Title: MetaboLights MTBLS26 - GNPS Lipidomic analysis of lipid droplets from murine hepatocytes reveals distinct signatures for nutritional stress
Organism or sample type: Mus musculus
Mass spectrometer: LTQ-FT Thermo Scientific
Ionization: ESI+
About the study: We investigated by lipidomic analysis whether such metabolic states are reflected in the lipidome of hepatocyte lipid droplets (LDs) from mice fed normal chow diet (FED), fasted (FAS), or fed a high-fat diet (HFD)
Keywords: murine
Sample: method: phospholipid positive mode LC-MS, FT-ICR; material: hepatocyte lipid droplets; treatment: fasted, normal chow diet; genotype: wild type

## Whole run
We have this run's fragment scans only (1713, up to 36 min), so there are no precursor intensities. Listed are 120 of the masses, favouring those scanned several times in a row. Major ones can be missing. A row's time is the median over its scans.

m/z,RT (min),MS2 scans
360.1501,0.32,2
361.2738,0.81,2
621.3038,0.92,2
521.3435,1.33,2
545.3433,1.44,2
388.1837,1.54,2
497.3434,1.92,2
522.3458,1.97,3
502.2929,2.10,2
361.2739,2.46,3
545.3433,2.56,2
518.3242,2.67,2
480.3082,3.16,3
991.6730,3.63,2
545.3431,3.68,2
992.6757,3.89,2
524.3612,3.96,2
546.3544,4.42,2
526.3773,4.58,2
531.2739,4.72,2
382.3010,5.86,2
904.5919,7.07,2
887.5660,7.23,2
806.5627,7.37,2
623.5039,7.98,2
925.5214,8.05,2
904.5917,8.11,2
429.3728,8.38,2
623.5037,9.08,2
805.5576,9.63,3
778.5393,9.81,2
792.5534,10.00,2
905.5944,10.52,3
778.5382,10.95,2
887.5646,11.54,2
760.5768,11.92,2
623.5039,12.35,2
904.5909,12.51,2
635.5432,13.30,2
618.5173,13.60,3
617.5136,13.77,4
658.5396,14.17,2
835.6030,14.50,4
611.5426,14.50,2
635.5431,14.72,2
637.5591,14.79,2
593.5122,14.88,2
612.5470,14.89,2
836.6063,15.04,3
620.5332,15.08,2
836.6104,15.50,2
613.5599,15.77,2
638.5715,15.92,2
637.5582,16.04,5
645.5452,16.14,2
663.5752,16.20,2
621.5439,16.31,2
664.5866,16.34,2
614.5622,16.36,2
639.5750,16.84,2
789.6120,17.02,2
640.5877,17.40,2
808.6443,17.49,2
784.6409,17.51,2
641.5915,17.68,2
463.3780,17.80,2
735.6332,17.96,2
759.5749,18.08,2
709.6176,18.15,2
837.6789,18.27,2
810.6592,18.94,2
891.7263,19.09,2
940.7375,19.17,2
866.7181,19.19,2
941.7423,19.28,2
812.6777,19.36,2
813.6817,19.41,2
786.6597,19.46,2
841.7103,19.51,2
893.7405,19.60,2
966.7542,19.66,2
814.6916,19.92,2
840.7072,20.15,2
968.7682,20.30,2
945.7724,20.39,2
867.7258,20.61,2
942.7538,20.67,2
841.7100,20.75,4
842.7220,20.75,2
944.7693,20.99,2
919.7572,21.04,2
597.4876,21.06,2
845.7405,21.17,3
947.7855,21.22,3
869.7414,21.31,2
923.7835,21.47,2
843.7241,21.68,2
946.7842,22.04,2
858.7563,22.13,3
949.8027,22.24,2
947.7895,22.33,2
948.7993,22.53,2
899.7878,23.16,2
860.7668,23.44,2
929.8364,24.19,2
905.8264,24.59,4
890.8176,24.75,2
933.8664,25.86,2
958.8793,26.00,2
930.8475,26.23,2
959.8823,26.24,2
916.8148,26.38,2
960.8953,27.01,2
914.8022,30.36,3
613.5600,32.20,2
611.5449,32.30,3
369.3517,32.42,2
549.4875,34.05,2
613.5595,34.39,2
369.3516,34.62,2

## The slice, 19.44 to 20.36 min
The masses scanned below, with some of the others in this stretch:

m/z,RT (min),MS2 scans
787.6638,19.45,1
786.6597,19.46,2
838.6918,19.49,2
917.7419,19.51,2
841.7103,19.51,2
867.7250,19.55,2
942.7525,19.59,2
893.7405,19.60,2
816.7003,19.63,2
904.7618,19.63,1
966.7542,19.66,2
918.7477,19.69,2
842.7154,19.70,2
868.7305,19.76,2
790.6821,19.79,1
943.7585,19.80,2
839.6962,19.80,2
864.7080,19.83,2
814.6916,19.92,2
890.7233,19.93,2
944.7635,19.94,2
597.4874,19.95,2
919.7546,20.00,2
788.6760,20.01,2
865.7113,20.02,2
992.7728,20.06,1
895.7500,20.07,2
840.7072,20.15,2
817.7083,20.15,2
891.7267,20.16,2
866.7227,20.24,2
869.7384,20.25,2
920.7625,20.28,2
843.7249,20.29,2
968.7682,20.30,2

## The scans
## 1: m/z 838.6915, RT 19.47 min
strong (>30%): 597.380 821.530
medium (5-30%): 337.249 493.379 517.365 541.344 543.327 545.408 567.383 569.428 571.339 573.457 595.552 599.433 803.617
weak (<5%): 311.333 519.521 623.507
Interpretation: Ion formula probably C53H92NO6+. A better scan would help confirm this. Some main peaks are unassigned, so the spectrum may be mixed.

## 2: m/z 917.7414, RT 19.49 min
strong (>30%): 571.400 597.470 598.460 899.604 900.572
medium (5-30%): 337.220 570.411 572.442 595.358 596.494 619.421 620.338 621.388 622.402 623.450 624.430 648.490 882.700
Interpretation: Ion formula probably C59H98NO6+. The selected precursor is its M+1 isotope peak.

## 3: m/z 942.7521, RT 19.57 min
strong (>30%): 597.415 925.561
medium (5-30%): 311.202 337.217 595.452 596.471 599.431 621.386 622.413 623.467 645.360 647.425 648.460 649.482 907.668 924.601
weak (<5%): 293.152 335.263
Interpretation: Ion formula probably C61H100NO6+. Estimated probability 0.57.
Annotated peaks: 293.152 = C20H21O2+ | 311.202 = C21H27O2+ | 337.217 = C23H29O2+ | 595.452 = C42H59O2+ | 596.471 = C38H62NO4+ | 597.415 = C37H57O6+ | 599.431 = C37H59O6+ | 622.413 = C38H56NO6+ | 623.467 = C40H63O5+ | 647.425 = C41H59O6+ | 648.460 = C41H62NO5+ | 649.482 = C42H65O5+

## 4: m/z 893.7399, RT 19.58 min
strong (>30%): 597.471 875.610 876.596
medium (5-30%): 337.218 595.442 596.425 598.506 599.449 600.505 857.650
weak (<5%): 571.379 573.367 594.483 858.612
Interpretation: Ion formula probably C57H98NO6+. The selected precursor is its M+1 isotope peak.

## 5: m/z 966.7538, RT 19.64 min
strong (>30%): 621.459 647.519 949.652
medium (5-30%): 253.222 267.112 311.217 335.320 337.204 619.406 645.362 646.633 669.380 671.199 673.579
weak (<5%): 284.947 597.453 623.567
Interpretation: Ion formula probably C63H100NO6+. A better scan would help confirm this. Estimated probability 0.72.
Annotated peaks: 597.453 = C38H61O5+ | 623.567 = C39H75O5+ | 646.633 = C46H80N+ | 673.579 = C43H77O5+

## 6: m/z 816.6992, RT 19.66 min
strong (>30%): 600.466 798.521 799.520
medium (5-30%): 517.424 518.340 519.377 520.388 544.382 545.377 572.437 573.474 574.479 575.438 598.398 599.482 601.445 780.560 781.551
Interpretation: Ion formula probably C47H96N2O6P+. The selected precursor is its M+1 isotope peak.

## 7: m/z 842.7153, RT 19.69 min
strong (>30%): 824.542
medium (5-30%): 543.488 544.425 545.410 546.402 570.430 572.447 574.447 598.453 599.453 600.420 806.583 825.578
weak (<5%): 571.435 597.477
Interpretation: Ion formula probably C53H96NO6+. A better scan would help confirm this. Some main peaks are unassigned, so the spectrum may be mixed.

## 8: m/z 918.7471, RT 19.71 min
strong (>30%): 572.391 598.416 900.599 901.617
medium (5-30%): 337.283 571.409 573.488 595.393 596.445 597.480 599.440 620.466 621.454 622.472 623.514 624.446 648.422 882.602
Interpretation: Ion formula probably C59H100NO6+. A better scan would help confirm this. Some main peaks are unassigned, so the spectrum may be mixed.

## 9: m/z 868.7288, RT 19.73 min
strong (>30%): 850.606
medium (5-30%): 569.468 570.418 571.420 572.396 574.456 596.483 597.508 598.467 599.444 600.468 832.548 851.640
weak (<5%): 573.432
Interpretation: Ion formula probably C55H96NO6+. The selected precursor is its M+2 isotope peak.

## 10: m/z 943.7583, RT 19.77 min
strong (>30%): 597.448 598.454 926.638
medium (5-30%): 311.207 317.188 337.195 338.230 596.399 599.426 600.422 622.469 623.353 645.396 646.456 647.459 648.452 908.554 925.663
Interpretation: Ion formula probably C61H100NO6+.

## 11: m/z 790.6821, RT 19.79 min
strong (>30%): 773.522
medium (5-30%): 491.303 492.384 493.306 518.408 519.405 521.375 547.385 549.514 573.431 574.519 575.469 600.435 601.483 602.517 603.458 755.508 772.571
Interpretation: Ion formula probably C49H90NO6+. The selected precursor is its M+2 isotope peak.

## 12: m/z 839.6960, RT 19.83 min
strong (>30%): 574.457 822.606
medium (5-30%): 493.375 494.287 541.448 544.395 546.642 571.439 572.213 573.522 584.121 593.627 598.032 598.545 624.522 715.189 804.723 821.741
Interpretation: Ion formula probably C53H92NO6+. The selected precursor is its M+1 isotope peak.

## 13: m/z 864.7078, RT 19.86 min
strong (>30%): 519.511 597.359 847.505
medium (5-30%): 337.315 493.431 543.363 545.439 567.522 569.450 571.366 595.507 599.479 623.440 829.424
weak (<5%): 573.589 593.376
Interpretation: Ion formula probably C55H94NO6+. Some main peaks are unassigned, so the spectrum may be mixed.

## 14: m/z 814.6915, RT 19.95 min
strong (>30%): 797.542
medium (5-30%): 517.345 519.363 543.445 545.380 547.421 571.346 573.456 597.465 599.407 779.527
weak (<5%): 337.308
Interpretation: Ion formula probably C51H92NO6+. Some main peaks are unassigned, so the spectrum may be mixed.

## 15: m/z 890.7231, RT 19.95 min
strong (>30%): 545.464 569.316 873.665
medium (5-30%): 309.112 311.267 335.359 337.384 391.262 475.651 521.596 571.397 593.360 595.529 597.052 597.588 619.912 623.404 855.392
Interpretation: Ion formula probably C57H96NO6+. Some main peaks are unassigned, so the spectrum may be mixed.

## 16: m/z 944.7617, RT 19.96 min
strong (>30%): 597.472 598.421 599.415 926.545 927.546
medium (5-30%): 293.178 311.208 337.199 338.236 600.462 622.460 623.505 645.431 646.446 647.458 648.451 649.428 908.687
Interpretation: Ion formula probably C61H102NO6+. A better scan would help confirm this. Estimated probability 0.71.
Annotated peaks: 337.199 = C19H29O5+ | 338.236 = C19H32NO4+ | 597.472 = C42H61O2+ | 600.462 = C37H62NO5+ | 623.505 = C41H67O4+ | 646.446 = C41H60NO5+

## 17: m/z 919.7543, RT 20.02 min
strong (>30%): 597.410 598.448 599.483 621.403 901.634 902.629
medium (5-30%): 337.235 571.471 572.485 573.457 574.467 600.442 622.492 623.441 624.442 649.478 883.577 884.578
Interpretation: Ion formula probably C59H100NO6+. The selected precursor is its M+1 isotope peak. Estimated probability 0.71.

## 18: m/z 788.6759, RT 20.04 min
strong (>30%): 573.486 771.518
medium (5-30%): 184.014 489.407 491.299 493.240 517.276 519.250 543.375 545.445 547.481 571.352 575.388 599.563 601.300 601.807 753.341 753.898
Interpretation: Ion formula probably C49H90NO6+. Some main peaks are unassigned, so the spectrum may be mixed.

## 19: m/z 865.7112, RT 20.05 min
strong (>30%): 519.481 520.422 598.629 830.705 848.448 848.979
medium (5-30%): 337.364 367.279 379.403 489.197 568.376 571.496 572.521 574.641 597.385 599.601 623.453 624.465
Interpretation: Ion formula probably C55H94NO6+. The selected precursor is its M+1 isotope peak.

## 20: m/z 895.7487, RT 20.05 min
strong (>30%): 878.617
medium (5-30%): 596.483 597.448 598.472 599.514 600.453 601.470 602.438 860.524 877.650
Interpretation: Ion formula probably C57H100NO6+. The selected precursor is its M+1 isotope peak.

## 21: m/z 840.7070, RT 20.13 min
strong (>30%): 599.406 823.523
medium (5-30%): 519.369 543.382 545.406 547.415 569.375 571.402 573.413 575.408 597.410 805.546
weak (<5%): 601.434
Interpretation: Ion formula probably C53H94NO6+. A better scan would help confirm this. Some main peaks are unassigned, so the spectrum may be mixed.

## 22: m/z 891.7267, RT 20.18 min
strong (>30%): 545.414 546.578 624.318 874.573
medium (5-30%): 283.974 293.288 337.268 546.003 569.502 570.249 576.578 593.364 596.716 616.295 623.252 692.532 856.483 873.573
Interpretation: Ion formula probably C57H96NO6+. The selected precursor is its M+1 isotope peak.

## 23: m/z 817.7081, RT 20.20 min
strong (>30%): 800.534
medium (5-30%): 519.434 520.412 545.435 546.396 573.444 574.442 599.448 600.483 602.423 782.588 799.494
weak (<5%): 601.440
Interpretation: Ion formula probably C51H94NO6+. The selected precursor is its M+1 isotope peak.

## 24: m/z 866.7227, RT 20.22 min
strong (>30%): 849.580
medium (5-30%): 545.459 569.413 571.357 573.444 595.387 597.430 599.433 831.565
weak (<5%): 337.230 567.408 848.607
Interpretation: Ion formula probably C55H96NO6+. Some main peaks are unassigned, so the spectrum may be mixed.

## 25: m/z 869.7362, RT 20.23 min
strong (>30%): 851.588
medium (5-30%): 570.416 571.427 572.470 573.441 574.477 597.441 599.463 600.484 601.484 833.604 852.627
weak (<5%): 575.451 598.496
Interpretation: Ion formula probably C55H98NO6+. The selected precursor is its M+1 isotope peak.

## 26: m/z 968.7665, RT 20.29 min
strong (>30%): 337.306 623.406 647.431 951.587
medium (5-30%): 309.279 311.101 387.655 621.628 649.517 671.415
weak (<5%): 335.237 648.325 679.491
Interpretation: Ion formula probably C63H102NO6+.

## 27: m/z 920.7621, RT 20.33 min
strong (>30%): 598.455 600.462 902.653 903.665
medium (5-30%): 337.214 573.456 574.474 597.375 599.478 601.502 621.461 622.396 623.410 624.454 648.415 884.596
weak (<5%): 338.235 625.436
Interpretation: Ion formula probably C59H102NO6+. A better scan would help confirm this. Some main peaks are unassigned, so the spectrum may be mixed.

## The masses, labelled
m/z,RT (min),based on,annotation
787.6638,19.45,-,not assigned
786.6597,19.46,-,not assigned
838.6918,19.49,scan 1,tentatively C53H92NO6+ (the spectrum may be mixed)
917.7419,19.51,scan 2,perhaps an isotope peak of C59H98NO6+
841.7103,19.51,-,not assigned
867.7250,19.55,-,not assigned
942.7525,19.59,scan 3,tentatively C61H100NO6+
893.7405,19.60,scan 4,perhaps an isotope peak of C57H98NO6+
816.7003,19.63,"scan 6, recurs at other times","perhaps an isotope peak of C47H96N2O6P+ (perhaps background, or a peak's tail)"
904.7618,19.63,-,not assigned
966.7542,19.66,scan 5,tentatively C63H100NO6+
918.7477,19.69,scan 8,tentatively C59H100NO6+ (the spectrum may be mixed)
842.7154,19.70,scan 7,tentatively C53H96NO6+ (the spectrum may be mixed)
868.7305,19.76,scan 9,perhaps an isotope peak of C55H96NO6+
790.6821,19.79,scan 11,perhaps an isotope peak of C49H90NO6+
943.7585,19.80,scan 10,perhaps an isotope peak of C61H100NO6+
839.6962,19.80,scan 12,perhaps an isotope peak of C53H92NO6+
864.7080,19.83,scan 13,tentatively C55H94NO6+ (the spectrum may be mixed)
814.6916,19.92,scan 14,tentatively C51H92NO6+ (the spectrum may be mixed)
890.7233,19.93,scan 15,tentatively C57H96NO6+ (the spectrum may be mixed)
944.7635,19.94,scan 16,tentatively C61H102NO6+
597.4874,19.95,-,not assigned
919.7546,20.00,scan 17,perhaps an isotope peak of C59H100NO6+
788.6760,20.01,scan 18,tentatively C49H90NO6+ (the spectrum may be mixed)
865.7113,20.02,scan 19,perhaps an isotope peak of C55H94NO6+
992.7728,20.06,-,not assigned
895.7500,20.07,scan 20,perhaps an isotope peak of C57H100NO6+
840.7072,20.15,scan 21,tentatively C53H94NO6+ (the spectrum may be mixed)
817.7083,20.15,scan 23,perhaps an isotope peak of C51H94NO6+
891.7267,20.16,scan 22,perhaps an isotope peak of C57H96NO6+
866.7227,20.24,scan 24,tentatively C55H96NO6+ (the spectrum may be mixed)
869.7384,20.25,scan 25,perhaps an isotope peak of C55H98NO6+
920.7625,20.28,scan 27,tentatively C59H102NO6+ (the spectrum may be mixed)
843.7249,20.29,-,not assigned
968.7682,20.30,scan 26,tentatively C63H102NO6+